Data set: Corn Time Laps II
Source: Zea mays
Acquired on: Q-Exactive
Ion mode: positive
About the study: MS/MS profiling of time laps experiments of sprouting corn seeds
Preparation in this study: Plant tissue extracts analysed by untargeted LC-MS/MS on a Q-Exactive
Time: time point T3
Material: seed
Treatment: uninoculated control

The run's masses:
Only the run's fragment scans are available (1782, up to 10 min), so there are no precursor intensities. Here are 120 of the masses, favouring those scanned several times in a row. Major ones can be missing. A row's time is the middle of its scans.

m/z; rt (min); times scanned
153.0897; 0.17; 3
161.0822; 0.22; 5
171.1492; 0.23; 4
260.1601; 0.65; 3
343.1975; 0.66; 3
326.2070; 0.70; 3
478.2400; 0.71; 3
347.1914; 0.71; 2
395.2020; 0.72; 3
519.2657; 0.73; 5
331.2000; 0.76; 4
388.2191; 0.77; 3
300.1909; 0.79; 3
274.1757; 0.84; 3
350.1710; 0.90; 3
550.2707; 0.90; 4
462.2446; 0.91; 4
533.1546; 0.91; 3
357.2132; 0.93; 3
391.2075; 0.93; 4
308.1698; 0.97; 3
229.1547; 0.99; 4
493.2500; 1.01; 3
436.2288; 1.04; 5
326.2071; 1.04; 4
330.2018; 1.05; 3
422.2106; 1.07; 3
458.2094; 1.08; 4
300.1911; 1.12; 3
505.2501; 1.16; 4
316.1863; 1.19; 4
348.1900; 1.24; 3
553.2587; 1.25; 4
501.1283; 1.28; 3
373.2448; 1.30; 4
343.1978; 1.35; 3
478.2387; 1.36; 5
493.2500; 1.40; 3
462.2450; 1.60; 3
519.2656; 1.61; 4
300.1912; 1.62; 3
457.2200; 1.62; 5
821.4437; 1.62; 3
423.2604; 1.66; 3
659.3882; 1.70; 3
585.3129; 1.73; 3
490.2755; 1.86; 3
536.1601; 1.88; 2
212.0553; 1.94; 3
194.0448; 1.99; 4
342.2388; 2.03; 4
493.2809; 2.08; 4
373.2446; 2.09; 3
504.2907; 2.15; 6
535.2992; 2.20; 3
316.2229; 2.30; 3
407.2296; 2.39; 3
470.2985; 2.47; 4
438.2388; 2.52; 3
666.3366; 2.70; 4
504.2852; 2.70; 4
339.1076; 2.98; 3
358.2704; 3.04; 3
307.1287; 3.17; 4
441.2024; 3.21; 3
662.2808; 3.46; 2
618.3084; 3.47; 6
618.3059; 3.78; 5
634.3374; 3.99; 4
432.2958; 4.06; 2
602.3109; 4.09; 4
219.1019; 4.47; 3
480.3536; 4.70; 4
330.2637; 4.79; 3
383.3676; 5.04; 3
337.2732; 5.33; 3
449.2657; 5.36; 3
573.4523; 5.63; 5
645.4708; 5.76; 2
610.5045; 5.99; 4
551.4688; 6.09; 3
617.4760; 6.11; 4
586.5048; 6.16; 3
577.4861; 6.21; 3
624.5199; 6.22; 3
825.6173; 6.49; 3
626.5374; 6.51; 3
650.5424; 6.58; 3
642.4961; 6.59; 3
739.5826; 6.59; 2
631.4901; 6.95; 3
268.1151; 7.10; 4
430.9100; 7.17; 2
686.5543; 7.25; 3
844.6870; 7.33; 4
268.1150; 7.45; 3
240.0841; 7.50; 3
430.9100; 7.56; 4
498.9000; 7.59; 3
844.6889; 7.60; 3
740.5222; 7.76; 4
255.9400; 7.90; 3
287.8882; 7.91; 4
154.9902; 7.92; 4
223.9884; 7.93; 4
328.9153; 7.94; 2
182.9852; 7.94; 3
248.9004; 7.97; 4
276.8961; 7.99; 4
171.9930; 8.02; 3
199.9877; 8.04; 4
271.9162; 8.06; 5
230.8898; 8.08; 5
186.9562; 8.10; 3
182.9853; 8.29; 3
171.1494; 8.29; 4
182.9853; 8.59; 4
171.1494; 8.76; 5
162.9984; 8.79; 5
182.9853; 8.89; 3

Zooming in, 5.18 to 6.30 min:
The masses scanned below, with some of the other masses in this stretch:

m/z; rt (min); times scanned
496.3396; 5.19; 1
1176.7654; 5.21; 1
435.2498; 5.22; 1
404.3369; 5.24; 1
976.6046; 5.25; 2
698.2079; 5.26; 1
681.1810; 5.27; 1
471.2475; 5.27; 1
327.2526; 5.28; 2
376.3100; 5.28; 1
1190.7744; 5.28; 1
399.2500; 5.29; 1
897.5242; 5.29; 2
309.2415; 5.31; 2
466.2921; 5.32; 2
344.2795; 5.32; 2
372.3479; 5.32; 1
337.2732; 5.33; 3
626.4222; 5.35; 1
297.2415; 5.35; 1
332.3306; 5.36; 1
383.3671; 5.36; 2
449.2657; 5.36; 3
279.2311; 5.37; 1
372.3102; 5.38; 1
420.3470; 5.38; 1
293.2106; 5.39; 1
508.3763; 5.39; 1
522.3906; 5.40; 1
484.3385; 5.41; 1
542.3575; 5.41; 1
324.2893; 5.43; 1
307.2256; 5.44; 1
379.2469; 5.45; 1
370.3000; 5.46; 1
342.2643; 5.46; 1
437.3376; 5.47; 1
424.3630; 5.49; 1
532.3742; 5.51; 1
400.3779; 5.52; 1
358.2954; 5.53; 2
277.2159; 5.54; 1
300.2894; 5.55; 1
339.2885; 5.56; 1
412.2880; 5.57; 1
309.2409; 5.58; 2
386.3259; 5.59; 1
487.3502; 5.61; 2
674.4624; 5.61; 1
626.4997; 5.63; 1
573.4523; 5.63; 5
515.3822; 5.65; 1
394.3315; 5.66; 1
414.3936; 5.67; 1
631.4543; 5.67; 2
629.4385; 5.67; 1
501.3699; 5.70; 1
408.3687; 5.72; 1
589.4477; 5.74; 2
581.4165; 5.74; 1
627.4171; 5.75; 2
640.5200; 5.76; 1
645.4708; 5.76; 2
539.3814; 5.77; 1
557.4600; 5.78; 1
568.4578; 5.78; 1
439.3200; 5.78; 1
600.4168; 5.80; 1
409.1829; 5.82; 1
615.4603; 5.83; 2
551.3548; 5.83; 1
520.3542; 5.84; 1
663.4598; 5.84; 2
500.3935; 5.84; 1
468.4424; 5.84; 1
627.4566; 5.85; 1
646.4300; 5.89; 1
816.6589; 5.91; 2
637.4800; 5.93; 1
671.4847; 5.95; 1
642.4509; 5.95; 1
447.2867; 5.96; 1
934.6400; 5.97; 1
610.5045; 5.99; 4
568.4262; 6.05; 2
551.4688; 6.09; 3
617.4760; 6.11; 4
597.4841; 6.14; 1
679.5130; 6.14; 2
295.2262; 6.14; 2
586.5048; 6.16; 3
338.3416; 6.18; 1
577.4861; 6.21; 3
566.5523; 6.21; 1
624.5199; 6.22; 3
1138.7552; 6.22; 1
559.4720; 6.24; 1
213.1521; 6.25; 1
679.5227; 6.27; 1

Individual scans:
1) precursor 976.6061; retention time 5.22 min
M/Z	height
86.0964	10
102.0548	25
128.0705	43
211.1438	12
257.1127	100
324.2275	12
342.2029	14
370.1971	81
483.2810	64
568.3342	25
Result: By mass alone: 102.0548 C4H8NO2+, 86.0964 C5H12N+. No formula scored well. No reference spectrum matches.

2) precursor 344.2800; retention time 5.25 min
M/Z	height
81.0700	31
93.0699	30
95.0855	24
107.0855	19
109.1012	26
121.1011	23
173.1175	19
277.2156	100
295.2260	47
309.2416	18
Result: C19H38NO4+; most likely C19H34O4 as [M+NH4]+. No structure assigned.
Peak assignments:
m/z 81.0700 C6H9+
m/z 93.0699 C7H9+
m/z 95.0855 C7H11+
m/z 107.0855 C8H11+
m/z 109.1012 C8H13+
m/z 121.1011 C9H13+
m/z 173.1175 C9H17O3+
m/z 277.2156 C18H29O2+
m/z 295.2260 C18H31O3+
m/z 309.2416 C19H33O3+

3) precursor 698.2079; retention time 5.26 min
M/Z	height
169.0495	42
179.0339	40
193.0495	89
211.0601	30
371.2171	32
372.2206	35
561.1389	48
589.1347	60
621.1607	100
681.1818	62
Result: C34H36NO15+; most likely C34H32O15 as [M+NH4]+. No structure assigned. Likely class: Benzopyrans.
Peak assignments:
m/z 169.0495 C8H9O4+
m/z 179.0339 C9H7O4+
m/z 193.0495 C10H9O4+
m/z 211.0601 C10H11O5+
m/z 561.1389 C30H25O11+
m/z 589.1347 C31H25O12+
m/z 621.1607 C32H29O13+
m/z 681.1818 C34H33O15+
Structure candidates for C34H32O15 [M+NH4]+, most likely first:
COC(=O)C12Oc3c(c(O)cc(C)c3-c3ccc4c(c3O)C(O)=C3C(=O)CC(C)C(O)C3(C(=O)OC)O4)C(O)=C1C(=O)CCC2OC(C)=O (0.05)
COC(=O)C12Oc3cc(C)c(-c4ccc(O)c5c4OC4(C(=O)OC)C(C(=O)CC(C)C4OC(C)=O)C5=O)c(O)c3C(=O)C1C(=O)CCC2O (0.05)
none of these (0.90)

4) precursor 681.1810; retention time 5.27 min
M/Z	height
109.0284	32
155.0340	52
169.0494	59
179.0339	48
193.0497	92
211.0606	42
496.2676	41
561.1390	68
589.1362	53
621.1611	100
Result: Comes out with scan 3, and the two masses fit one molecule, C34H32O15, as [M+NH4]+ there and [M+H]+ here. The ion is then C34H33O15+.
Peak assignments:
m/z 109.0284 C6H5O2+
m/z 155.0340 C7H7O4+
m/z 169.0494 C8H9O4+
m/z 179.0339 C9H7O4+
m/z 193.0497 C10H9O4+
m/z 211.0606 C10H11O5+
m/z 561.1390 C30H25O11+
m/z 589.1362 C31H25O12+
m/z 621.1611 C32H29O13+
Structure candidates for C34H32O15 [M+H]+, most likely first:
COC(=O)C12Oc3c(c(O)cc(C)c3-c3ccc4c(c3O)C(=O)C3C(=O)CC(C)C(O)C3(C(=O)OC)O4)C(=O)C1C(=O)CCC2OC(C)=O (0.20)
COC(=O)C12Oc3cc(C)c(-c4ccc(O)c5c4OC4(C(=O)OC)C(C(=O)CC(C)C4OC(C)=O)C5=O)c(O)c3C(=O)C1C(=O)CCC2O (0.11)
none of these (0.69)

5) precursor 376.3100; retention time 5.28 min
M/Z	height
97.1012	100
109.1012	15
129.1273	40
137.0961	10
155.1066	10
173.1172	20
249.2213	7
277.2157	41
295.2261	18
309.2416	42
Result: By mass alone: 109.1012 C8H13+, 97.1012 C7H13+. No formula scored well. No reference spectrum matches.

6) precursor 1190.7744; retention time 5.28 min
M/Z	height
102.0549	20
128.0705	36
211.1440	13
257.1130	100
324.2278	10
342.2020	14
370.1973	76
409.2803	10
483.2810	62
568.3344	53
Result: By mass alone: 102.0549 C4H8NO2+. No formula scored well. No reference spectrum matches.

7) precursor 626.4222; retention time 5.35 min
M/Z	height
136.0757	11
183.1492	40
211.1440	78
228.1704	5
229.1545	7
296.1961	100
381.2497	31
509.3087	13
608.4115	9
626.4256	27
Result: Tentative composition C30H56N7O7+.
Peak assignments:
m/z 136.0757 C8H10NO+
m/z 183.1492 C10H19N2O+
m/z 211.1440 C11H19N2O2+
m/z 228.1704 C11H22N3O2+
m/z 229.1545 C11H21N2O3+
m/z 296.1961 C15H26N3O3+
m/z 381.2497 C19H33N4O4+
m/z 509.3087 C24H41N6O6+
m/z 608.4115 C30H54N7O6+
m/z 626.4256 C30H56N7O7+ precursor
Structure candidates for C30H55N7O7 [M+H]+, most likely first:
CC(C)CC(CO)NC(=O)C(CCC(N)=O)NC(=O)C(C)(C)NC(=O)C(C)(C)NC(=O)C(CC(C)C)NC(=O)C1CCCN1 (in silico) (0.10)
none of these (0.90)

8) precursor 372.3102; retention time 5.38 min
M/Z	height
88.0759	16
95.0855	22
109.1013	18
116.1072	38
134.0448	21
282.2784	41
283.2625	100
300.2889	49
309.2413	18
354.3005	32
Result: Tentative composition C21H42NO4+.
Peak assignments:
m/z 88.0759 C4H10NO+
m/z 95.0855 C7H11+
m/z 109.1013 C8H13+
m/z 116.1072 C6H14NO+
m/z 134.0448 C4H8NO4+
m/z 282.2784 C18H36NO+
m/z 283.2625 C18H35O2+
m/z 300.2889 C18H38NO2+
m/z 309.2413 C19H33O3+
m/z 354.3005 C21H40NO3+

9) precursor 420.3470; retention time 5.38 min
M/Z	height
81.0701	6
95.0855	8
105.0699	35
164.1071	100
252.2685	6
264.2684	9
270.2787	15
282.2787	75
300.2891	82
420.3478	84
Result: C26H46NO3+; most likely C26H45NO3 as [M+H]+. No structure assigned.
Peak assignments:
m/z 81.0701 C6H9+
m/z 95.0855 C7H11+
m/z 105.0699 C8H9+
m/z 164.1071 C10H14NO+
m/z 252.2685 C17H34N+
m/z 264.2684 C18H34N+
m/z 270.2787 C17H36NO+
m/z 282.2787 C18H36NO+
m/z 300.2891 C18H38NO2+
m/z 420.3478 C26H46NO3+ precursor

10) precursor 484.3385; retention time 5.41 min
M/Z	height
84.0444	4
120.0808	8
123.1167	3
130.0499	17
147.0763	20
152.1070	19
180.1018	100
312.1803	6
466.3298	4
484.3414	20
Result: Tentative formulas, best first: C25H46N3O6+, score 0.56. If right, neutral C25H45N3O6, [M+H]+. Under C25H46N3O6+: peaks explained: 466.3298 C25H44N3O5+, 312.1803 C16H26NO5+, 180.1018 C10H14NO2+, 152.1070 C9H14NO+, 147.0763 C5H11N2O3+, 130.0499 C5H8NO3+, 120.0808 C8H10N+, 84.0444 C4H6NO+. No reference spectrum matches.

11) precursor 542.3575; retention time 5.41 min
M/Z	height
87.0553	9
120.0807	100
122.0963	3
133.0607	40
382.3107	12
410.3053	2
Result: C31H48N3O5+; most likely C31H47N3O5 as [M+H]+. No structure assigned. Likely class: Carboxylic acids and derivatives.
Peak assignments:
m/z 87.0553 C3H7N2O+
m/z 120.0807 C8H10N+
m/z 133.0607 C4H9N2O3+
m/z 382.3107 C26H40NO+
Structure candidates for C31H47N3O5 [M+H]+, most likely first:
CCCCCC=CCC=CCCCCCCCC(=O)NC(Cc1ccccc1)C(=O)NC(CC(N)=O)C(=O)O (in silico) (0.16)
CCCCCC=CCC=CCCCCCCCC(=O)NC(CC(N)=O)C(=O)NC(Cc1ccccc1)C(=O)O (in silico) (0.05)
none of these (0.79)

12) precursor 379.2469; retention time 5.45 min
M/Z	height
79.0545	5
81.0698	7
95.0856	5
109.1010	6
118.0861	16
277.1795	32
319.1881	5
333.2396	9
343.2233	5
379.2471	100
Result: By mass alone: 118.0861 C5H12NO2+, 109.1010 C8H13+, 95.0856 C7H11+, 81.0698 C6H9+, 79.0545 C6H7+. No formula scored well. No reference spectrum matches.

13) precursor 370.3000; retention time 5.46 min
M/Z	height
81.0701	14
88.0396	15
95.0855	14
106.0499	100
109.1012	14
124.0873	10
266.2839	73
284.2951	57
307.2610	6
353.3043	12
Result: By mass alone: 109.1012 C8H13+, 106.0499 C3H8NO3+, 95.0855 C7H11+, 88.0396 C3H6NO2+, 81.0701 C6H9+. No formula scored well. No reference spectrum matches.

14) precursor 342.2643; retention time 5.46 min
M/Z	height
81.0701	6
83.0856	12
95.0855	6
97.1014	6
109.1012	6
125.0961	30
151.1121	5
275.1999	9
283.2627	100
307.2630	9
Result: C19H36NO4+; most likely C19H32O4 as [M+NH4]+. No structure assigned.
Peak assignments:
m/z 81.0701 C6H9+
m/z 83.0856 C6H11+
m/z 95.0855 C7H11+
m/z 97.1014 C7H13+
m/z 109.1012 C8H13+
m/z 125.0961 C8H13O+
m/z 151.1121 C10H15O+
m/z 275.1999 C18H27O2+
m/z 283.2627 C18H35O2+

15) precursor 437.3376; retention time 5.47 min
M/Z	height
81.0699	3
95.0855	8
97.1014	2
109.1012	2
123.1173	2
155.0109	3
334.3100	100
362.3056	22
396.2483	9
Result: C25H45N2O4+; most likely C25H44N2O4 as [M+H]+. No structure assigned. Likely class: Carboxylic acids and derivatives.
Peak assignments:
m/z 95.0855 C7H11+
m/z 334.3100 C22H40NO+
m/z 362.3056 C23H40NO2+
Structure candidates for C25H44N2O4 [M+H]+, most likely first:
CCCCCC=CCC=CCCCCCCCC(=O)NC(C(=O)NCC(=O)O)C(C)C (in silico) (0.15)
none of these (0.85)

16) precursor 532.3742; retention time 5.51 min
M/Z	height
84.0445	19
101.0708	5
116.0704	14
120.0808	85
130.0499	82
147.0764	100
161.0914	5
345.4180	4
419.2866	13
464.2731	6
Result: C30H50N3O5+; most likely C30H49N3O5 as [M+H]+. No structure assigned. Likely class: Carboxylic acids and derivatives.
Peak assignments:
m/z 84.0445 C4H6NO+
m/z 101.0708 C4H9N2O+
m/z 116.0704 C5H10NO2+
m/z 120.0808 C8H10N+
m/z 130.0499 C5H8NO3+
m/z 147.0764 C5H11N2O3+
m/z 161.0914 C6H13N2O3+
Structure candidates for C30H49N3O5 [M+H]+, most likely first:
CCCCCCCCCCCCCCCC(=O)NC(CCC(N)=O)C(=O)NC(Cc1ccccc1)C(=O)O (in silico) (0.07)
CCCCCCCCCCCCCCCC(=O)NC(Cc1ccccc1)C(=O)NC(CCC(N)=O)C(=O)O (in silico) (0.05)
none of these (0.88)

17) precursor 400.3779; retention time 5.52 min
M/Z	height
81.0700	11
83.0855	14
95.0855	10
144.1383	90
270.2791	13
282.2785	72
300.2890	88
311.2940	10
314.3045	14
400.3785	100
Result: C24H50NO3+; most likely C24H49NO3 as [M+H]+. No structure assigned.
Peak assignments:
m/z 81.0700 C6H9+
m/z 83.0855 C6H11+
m/z 95.0855 C7H11+
m/z 144.1383 C8H18NO+
m/z 270.2791 C17H36NO+
m/z 282.2785 C18H36NO+
m/z 300.2890 C18H38NO2+
m/z 311.2940 C20H39O2+
m/z 314.3045 C19H40NO2+
m/z 400.3785 C24H50NO3+ precursor

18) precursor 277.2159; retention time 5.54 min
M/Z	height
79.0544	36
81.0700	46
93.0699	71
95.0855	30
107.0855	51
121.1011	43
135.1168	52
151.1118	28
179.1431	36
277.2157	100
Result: Ion formula C18H29O2+; adduct and structure open.
Peak assignments:
m/z 79.0544 C6H7+
m/z 81.0700 C6H9+
m/z 93.0699 C7H9+
m/z 95.0855 C7H11+
m/z 107.0855 C8H11+
m/z 121.1011 C9H13+
m/z 135.1168 C10H15+
m/z 151.1118 C10H15O+
m/z 179.1431 C12H19O+
m/z 277.2157 C18H29O2+ precursor

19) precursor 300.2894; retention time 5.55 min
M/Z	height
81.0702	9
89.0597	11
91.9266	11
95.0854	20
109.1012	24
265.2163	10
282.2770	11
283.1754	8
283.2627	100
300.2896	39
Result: Ion formula C18H38NO2+; adduct and structure open. Likely class: Organonitrogen compounds.
Peak assignments:
m/z 81.0702 C6H9+
m/z 95.0854 C7H11+
m/z 109.1012 C8H13+
m/z 283.2627 C18H35O2+
m/z 300.2896 C18H38NO2+ precursor

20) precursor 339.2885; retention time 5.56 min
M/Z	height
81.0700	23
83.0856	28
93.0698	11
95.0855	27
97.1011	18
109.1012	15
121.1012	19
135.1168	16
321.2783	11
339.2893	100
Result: C21H39O3+; most likely C21H40O4 as [M+H-H2O]+. No structure assigned. Likely class: Glycerolipids.
Peak assignments:
m/z 81.0700 C6H9+
m/z 83.0856 C6H11+
m/z 93.0698 C7H9+
m/z 95.0855 C7H11+
m/z 97.1011 C7H13+
m/z 109.1012 C8H13+
m/z 121.1012 C9H13+
m/z 135.1168 C10H15+
m/z 321.2783 C21H37O2+
m/z 339.2893 C21H39O3+ precursor

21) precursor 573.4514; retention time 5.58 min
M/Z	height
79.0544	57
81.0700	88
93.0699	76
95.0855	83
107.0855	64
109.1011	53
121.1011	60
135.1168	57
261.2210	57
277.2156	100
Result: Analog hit: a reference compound | CC(=O)OC(C)(C)C1CCC(C)(C2CCC3(C)C2CCC2C4(C)CCC(O)C(C)(C)C4CCC23C)O1 | [M+H]+ | delta +70.0419 | +C4H6O. Likely C36H60O5, observed as [M+H]+. The link is tentative.
Peak assignments:
m/z 81.0700 C6H9+
m/z 93.0699 C7H9+
m/z 95.0855 C7H11+
m/z 107.0855 C8H11+
m/z 109.1011 C8H13+
m/z 121.1011 C9H13+
m/z 135.1168 C10H15+
m/z 261.2210 C18H29O+
m/z 277.2156 C18H29O2+

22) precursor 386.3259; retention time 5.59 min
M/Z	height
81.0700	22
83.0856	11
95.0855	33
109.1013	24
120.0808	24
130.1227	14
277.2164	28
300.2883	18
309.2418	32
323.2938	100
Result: Ion formula C22H44NO4+; adduct and structure open.
Peak assignments:
m/z 81.0700 C6H9+
m/z 83.0856 C6H11+
m/z 95.0855 C7H11+
m/z 109.1013 C8H13+
m/z 300.2883 C18H38NO2+
m/z 309.2418 C19H33O3+
m/z 323.2938 C21H39O2+

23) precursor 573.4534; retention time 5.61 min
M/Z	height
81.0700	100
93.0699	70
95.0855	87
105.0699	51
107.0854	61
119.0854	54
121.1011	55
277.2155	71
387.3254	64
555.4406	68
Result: C36H61O5+ fits the precursor's mass; [M+H]+ of C36H60O5. Structure not assigned.
Peak assignments:
m/z 81.0700 C6H9+
m/z 93.0699 C7H9+
m/z 95.0855 C7H11+
m/z 105.0699 C8H9+
m/z 107.0854 C8H11+
m/z 119.0854 C9H11+
m/z 121.1011 C9H13+
m/z 277.2155 C18H29O2+
m/z 387.3254 C26H43O2+
m/z 555.4406 C36H59O4+

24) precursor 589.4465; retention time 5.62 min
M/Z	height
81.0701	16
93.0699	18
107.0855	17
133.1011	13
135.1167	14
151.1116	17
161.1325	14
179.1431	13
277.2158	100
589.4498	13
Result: Ion formula C36H61O6+; adduct and structure open.
Peak assignments:
m/z 81.0701 C6H9+
m/z 93.0699 C7H9+
m/z 107.0855 C8H11+
m/z 133.1011 C10H13+
m/z 135.1167 C10H15+
m/z 151.1116 C10H15O+
m/z 161.1325 C12H17+
m/z 179.1431 C12H19O+
m/z 277.2158 C18H29O2+
m/z 589.4498 C36H61O6+ precursor

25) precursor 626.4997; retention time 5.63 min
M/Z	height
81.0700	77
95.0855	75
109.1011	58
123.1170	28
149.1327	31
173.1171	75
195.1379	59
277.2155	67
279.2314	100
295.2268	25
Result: C36H68NO7+; most likely C36H64O7 as [M+NH4]+. No structure assigned. Likely class: Fatty Acyls.
Peak assignments:
m/z 81.0700 C6H9+
m/z 95.0855 C7H11+
m/z 109.1011 C8H13+
m/z 123.1170 C9H15+
m/z 149.1327 C11H17+
m/z 173.1171 C9H17O3+
m/z 195.1379 C12H19O2+
m/z 277.2155 C18H29O2+
m/z 279.2314 C18H31O2+
m/z 295.2268 C18H31O3+

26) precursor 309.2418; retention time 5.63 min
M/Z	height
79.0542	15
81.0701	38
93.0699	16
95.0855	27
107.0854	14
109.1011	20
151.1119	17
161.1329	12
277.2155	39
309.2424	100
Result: Ion formula C19H33O3+; adduct and structure open. Likely class: Fatty Acyls.
Peak assignments:
m/z 79.0542 C6H7+
m/z 81.0701 C6H9+
m/z 93.0699 C7H9+
m/z 95.0855 C7H11+
m/z 107.0854 C8H11+
m/z 109.1011 C8H13+
m/z 151.1119 C10H15O+
m/z 161.1329 C12H17+
m/z 277.2155 C18H29O2+
m/z 309.2424 C19H33O3+ precursor

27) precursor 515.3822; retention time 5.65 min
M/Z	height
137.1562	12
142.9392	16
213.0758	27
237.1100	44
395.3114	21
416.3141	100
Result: C29H52N2NaO4+; most likely C29H52N2O4 as [M+Na]+. No structure assigned. Likely class: Carboxylic acids and derivatives.
Peak assignments:
m/z 237.1100 C11H18NaO4+
m/z 395.3114 C22H44NaO4+

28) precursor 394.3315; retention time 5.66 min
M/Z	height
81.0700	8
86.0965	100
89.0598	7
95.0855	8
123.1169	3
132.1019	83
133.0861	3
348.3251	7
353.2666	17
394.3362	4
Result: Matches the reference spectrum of FA 18:2 amide of leucine: C24H43NO3, ion [M+H]+. Compound class: N-acyl amide.
Peak assignments:
m/z 81.0700 C6H9+
m/z 86.0965 C5H12N+
m/z 95.0855 C7H11+
m/z 132.1019 C6H14NO2+
m/z 348.3251 C23H42NO+
m/z 394.3362 C24H44NO3+ precursor

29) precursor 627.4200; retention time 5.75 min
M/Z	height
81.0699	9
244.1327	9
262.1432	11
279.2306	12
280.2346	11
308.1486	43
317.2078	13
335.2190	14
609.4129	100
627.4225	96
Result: Tentative formulas, best first: C33H59N2O9+, score 0.59. If right, neutral C33H58N2O9, [M+H]+. Under C33H59N2O9+: assigned product ions: 609.4129 C33H57N2O8+, 335.2190 C15H31N2O6+, 317.2078 C15H29N2O5+, 308.1486 C16H22NO5+, 279.2306 C18H31O2+, 262.1432 C15H20NO3+, 244.1327 C15H18NO2+, 81.0699 C6H9+. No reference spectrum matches.

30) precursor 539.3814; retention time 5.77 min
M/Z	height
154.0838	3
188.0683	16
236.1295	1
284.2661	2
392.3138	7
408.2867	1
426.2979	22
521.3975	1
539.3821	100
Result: C31H52N2NaO4+; most likely C31H52N2O4 as [M+Na]+. No structure assigned. Likely class: Carboxylic acids and derivatives.
Peak assignments:
m/z 154.0838 C6H13NNaO2+
m/z 188.0683 C9H11NNaO2+
m/z 408.2867 C25H39NNaO2+
m/z 539.3821 C31H52N2NaO4+ precursor
Structure candidates for C31H52N2O4 [M+Na]+, most likely first:
CCCCCCCCCCCCCCCC(=O)NC(C(=O)NC(Cc1ccccc1)C(=O)O)C(C)CC (in silico) (0.05)
CCCCCCCCCCCCCCCC(=O)NC(CC(C)C)C(=O)NC(Cc1ccccc1)C(=O)O (in silico) (0.03)
CCCCCCCCCCCCCCCC(=O)NC(Cc1ccccc1)C(=O)NC(CC(C)C)C(=O)O (in silico) (0.03)
none of these (0.89)

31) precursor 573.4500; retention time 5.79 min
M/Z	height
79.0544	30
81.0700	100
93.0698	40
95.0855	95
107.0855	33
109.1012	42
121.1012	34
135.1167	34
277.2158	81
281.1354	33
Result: Elutes with scan 25, and the two masses fit one molecule, C36H64O7, as [M+NH4]+ there and [M+H-2H2O]+ here. The ion is then C36H61O5+.
Peak assignments:
m/z 79.0544 C6H7+
m/z 81.0700 C6H9+
m/z 93.0698 C7H9+
m/z 95.0855 C7H11+
m/z 107.0855 C8H11+
m/z 109.1012 C8H13+
m/z 121.1012 C9H13+
m/z 135.1167 C10H15+
m/z 277.2158 C18H29O2+

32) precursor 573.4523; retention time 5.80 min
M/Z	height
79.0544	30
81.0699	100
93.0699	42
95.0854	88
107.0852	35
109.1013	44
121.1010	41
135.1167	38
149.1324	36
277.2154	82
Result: Appears at about the same time as scan 25, and the two masses fit one molecule, C36H64O7, as [M+NH4]+ there and [M+H-2H2O]+ here. The ion is then C36H61O5+.
Peak assignments:
m/z 79.0544 C6H7+
m/z 81.0699 C6H9+
m/z 93.0699 C7H9+
m/z 95.0854 C7H11+
m/z 107.0852 C8H11+
m/z 109.1013 C8H13+
m/z 121.1010 C9H13+
m/z 135.1167 C10H15+
m/z 149.1324 C11H17+
m/z 277.2154 C18H29O2+

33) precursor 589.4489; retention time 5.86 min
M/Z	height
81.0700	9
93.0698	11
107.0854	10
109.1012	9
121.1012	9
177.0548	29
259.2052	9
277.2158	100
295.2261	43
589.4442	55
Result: Ion formula C36H61O6+; adduct and structure open.
Peak assignments:
m/z 81.0700 C6H9+
m/z 93.0698 C7H9+
m/z 107.0854 C8H11+
m/z 109.1012 C8H13+
m/z 121.1012 C9H13+
m/z 177.0548 C10H9O3+
m/z 259.2052 C18H27O+
m/z 277.2158 C18H29O2+
m/z 295.2261 C18H31O3+
m/z 589.4442 C36H61O6+ precursor

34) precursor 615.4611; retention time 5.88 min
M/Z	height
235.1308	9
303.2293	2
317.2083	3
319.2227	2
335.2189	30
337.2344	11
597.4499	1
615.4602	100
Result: C36H64NaO6+; most likely C36H64O6 as [M+Na]+. No structure assigned. Likely class: Fatty Acyls.
Peak assignments:
m/z 235.1308 C12H20NaO3+
m/z 303.2293 C18H32NaO2+
m/z 317.2083 C18H30NaO3+
m/z 319.2227 C18H32NaO3+
m/z 335.2189 C18H32NaO4+
m/z 337.2344 C18H34NaO4+
m/z 615.4602 C36H64NaO6+ precursor

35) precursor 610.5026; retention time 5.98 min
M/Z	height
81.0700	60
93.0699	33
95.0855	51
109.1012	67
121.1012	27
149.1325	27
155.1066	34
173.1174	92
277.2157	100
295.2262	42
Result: C36H68NO6+; most likely C36H64O6 as [M+NH4]+. No structure assigned. Likely class: Fatty Acyls.
Peak assignments:
m/z 81.0700 C6H9+
m/z 93.0699 C7H9+
m/z 95.0855 C7H11+
m/z 109.1012 C8H13+
m/z 121.1012 C9H13+
m/z 149.1325 C11H17+
m/z 155.1066 C9H15O2+
m/z 173.1174 C9H17O3+
m/z 277.2157 C18H29O2+
m/z 295.2262 C18H31O3+

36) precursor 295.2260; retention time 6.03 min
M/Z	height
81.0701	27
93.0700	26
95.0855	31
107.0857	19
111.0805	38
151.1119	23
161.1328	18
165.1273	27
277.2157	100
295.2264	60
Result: Ion formula C18H31O3+; adduct and structure open.
Peak assignments:
m/z 81.0701 C6H9+
m/z 93.0700 C7H9+
m/z 95.0855 C7H11+
m/z 107.0857 C8H11+
m/z 111.0805 C7H11O+
m/z 151.1119 C10H15O+
m/z 161.1328 C12H17+
m/z 165.1273 C11H17O+
m/z 277.2157 C18H29O2+
m/z 295.2264 C18H31O3+ precursor

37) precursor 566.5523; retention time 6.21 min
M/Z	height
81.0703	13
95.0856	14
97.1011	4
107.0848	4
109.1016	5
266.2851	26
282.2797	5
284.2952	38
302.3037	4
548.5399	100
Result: C36H72NO3+; most likely C36H71NO3 as [M+H]+. No structure assigned. Likely class: Sphingolipids.
Peak assignments:
m/z 81.0703 C6H9+
m/z 95.0856 C7H11+
m/z 97.1011 C7H13+
m/z 107.0848 C8H11+
m/z 109.1016 C8H13+
m/z 266.2851 C18H36N+
m/z 282.2797 C18H36NO+
m/z 284.2952 C18H38NO+
m/z 302.3037 C18H40NO2+
m/z 548.5399 C36H70NO2+

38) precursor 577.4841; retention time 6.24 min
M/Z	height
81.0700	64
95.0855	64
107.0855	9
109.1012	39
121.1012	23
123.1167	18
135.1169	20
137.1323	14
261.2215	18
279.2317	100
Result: Tentative composition C36H65O5+.
Peak assignments:
m/z 81.0700 C6H9+
m/z 95.0855 C7H11+
m/z 107.0855 C8H11+
m/z 109.1012 C8H13+
m/z 121.1012 C9H13+
m/z 123.1167 C9H15+
m/z 135.1169 C10H15+
m/z 137.1323 C10H17+
m/z 261.2215 C18H29O+
m/z 279.2317 C18H31O2+

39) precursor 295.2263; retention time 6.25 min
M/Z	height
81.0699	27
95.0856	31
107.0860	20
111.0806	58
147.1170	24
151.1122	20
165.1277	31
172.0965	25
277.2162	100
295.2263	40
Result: Ion formula C18H31O3+; adduct and structure open.
Peak assignments:
m/z 81.0699 C6H9+
m/z 95.0856 C7H11+
m/z 107.0860 C8H11+
m/z 111.0806 C7H11O+
m/z 147.1170 C11H15+
m/z 151.1122 C10H15O+
m/z 165.1277 C11H17O+
m/z 277.2162 C18H29O2+
m/z 295.2263 C18H31O3+ precursor

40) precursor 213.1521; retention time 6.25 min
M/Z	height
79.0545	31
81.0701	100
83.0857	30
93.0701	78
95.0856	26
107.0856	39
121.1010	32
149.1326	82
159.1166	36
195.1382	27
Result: By mass alone: 159.1166 C12H15+. No formula scored well. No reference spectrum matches.

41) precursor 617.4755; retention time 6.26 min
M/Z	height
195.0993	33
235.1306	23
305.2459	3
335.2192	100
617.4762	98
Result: Ion formula C36H66NaO6+; adduct and structure open.
Peak assignments:
m/z 195.0993 C9H16NaO3+
m/z 235.1306 C12H20NaO3+
m/z 335.2192 C18H32NaO4+
m/z 617.4762 C36H66NaO6+ precursor

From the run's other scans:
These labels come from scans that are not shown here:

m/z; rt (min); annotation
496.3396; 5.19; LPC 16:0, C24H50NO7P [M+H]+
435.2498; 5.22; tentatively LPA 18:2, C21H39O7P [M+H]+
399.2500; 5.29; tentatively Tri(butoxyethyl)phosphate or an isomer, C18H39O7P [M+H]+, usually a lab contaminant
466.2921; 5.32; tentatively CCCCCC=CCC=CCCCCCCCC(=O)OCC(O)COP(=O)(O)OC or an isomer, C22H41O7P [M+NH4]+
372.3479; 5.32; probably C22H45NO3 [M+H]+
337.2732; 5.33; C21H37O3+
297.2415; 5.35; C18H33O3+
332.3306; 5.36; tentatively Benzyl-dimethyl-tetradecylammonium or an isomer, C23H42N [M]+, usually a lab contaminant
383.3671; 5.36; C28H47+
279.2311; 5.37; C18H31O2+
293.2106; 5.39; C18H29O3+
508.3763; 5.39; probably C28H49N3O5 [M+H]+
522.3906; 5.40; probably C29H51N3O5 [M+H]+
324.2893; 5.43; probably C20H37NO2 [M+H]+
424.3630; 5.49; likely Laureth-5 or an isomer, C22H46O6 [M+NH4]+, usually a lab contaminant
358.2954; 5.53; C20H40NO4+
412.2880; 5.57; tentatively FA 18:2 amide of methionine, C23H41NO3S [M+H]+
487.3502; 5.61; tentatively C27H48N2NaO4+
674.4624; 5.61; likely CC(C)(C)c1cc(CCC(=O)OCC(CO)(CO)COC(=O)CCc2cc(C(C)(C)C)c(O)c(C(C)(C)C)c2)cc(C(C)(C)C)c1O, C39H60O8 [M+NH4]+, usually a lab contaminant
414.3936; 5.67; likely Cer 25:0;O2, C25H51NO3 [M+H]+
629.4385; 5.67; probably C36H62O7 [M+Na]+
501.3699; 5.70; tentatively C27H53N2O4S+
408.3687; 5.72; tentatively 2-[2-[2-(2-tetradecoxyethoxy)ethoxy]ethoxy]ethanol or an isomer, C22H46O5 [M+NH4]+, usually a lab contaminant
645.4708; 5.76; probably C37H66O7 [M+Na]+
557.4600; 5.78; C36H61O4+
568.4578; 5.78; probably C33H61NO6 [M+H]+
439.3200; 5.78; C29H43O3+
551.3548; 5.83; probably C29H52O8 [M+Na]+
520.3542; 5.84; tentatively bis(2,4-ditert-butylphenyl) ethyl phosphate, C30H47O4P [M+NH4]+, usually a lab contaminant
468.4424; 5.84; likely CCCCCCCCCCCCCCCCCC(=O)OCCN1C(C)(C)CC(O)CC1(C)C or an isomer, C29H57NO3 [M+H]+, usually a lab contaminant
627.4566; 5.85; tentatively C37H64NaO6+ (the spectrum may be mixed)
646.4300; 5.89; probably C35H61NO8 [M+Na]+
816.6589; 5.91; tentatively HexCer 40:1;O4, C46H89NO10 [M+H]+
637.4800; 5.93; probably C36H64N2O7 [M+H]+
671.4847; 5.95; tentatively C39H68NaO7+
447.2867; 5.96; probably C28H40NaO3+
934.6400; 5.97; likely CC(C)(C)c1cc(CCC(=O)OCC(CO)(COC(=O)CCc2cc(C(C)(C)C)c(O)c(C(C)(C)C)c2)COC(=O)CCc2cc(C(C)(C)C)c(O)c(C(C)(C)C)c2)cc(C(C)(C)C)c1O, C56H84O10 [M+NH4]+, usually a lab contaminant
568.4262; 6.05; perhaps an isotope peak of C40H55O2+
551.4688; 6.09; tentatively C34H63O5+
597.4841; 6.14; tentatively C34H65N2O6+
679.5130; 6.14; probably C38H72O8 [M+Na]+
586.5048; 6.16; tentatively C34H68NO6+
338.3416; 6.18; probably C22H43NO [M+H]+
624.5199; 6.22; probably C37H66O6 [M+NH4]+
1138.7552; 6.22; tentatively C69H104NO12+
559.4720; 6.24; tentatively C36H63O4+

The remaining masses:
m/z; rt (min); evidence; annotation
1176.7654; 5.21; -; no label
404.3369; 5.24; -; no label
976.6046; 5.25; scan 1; no label
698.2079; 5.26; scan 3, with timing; probably [M+NH4]+ of the molecule that gives 681.1810 (C34H32O15)
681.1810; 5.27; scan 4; probably C34H32O15 [M+H]+
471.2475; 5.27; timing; probably [M+Na]+ of the molecule that gives 466.2921 (tentatively CCCCCC=CCC=CCCCCCCCC(=O)OCC(O)COP(=O)(O)OC or an isomer)
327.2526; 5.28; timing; probably [M+H]+ of the molecule that gives 344.2795 (C19H34O4)
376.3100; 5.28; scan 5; no label
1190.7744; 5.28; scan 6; no label
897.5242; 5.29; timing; probably [2M+H]+ of the molecule that gives 466.2921 (tentatively CCCCCC=CCC=CCCCCCCCC(=O)OCC(O)COP(=O)(O)OC or an isomer)
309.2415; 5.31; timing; probably [M+H-H2O]+ of the molecule that gives 344.2795 (C19H34O4)
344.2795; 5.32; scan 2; probably C19H34O4 [M+NH4]+
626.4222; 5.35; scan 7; tentatively C30H56N7O7+
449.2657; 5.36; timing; probably [M+H]+ of the molecule that gives 466.2921 (tentatively CCCCCC=CCC=CCCCCCCCC(=O)OCC(O)COP(=O)(O)OC or an isomer)
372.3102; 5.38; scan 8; tentatively C21H42NO4+
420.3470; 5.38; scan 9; probably C26H45NO3 [M+H]+
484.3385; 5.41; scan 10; no label
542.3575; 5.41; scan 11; probably C31H47N3O5 [M+H]+
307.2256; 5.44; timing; probably [M+H-H2O]+ of the molecule that gives 342.2643 (C19H32O4)
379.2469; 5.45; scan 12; no label
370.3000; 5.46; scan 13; no label
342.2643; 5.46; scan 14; probably C19H32O4 [M+NH4]+
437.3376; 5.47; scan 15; probably C25H44N2O4 [M+H]+
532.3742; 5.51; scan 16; probably C30H49N3O5 [M+H]+
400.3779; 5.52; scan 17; probably C24H49NO3 [M+H]+
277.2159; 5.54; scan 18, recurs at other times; C18H29O2+ (perhaps background, or a peak's tail)
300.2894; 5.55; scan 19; C18H38NO2+
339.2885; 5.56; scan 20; probably C21H40O4 [M+H-H2O]+
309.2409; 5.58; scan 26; C19H33O3+
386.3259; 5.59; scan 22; C22H44NO4+
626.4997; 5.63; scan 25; probably C36H64O7 [M+NH4]+
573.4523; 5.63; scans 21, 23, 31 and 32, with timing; probably [M+H-2H2O]+ of the molecule that gives 626.4997 (C36H64O7)
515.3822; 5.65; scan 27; probably C29H52N2O4 [M+Na]+
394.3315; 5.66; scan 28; putatively FA 18:2 amide of leucine, C24H43NO3 [M+H]+
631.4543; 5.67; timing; probably [M+Na]+ of the molecule that gives 626.4997 (C36H64O7)
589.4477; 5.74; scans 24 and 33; C36H61O6+
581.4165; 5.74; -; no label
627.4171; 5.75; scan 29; no label
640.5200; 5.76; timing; probably [M+NH4]+ of the molecule that gives 645.4708 (C37H66O7)
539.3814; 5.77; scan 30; probably C31H52N2O4 [M+Na]+
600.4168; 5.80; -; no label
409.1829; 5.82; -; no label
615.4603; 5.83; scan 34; probably C36H64O6 [M+Na]+
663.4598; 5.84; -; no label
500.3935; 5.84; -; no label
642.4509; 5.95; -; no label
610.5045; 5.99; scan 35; probably C36H64O6 [M+NH4]+
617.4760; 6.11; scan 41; C36H66NaO6+
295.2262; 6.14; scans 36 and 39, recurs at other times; C18H31O3+ (perhaps background, or a peak's tail)
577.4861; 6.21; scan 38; tentatively C36H65O5+
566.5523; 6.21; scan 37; probably C36H71NO3 [M+H]+
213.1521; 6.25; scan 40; no label
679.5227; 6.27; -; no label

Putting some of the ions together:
- At 5.27 min, 2 masses probably come from one molecule, C34H32O15: 681.1810 [M+H]+ and 698.2079 [M+NH4]+.
- At 5.32 min, 4 masses probably come from one molecule, tentatively CCCCCC=CCC=CCCCCCCCC(=O)OCC(O)COP(=O)(O)OC or an isomer (C22H41O7P): 466.2921 [M+NH4]+, 449.2657 [M+H]+, 471.2475 [M+Na]+ and 897.5242 [2M+H]+.
- At 5.32 min, 3 masses probably come from one molecule, C19H34O4: 344.2795 [M+NH4]+, 327.2526 [M+H]+ and 309.2415 [M+H-H2O]+.
- At 5.46 min, 2 masses probably come from one molecule, C19H32O4: 342.2643 [M+NH4]+ and 307.2256 [M+H-H2O]+.
- At 5.63 min, 3 masses probably come from one molecule, C36H64O7: 626.4997 [M+NH4]+, 631.4543 [M+Na]+ and 573.4523 [M+H-2H2O]+.
- At 5.76 min, 2 masses probably come from one molecule, C37H66O7: 645.4708 [M+Na]+ and 640.5200 [M+NH4]+.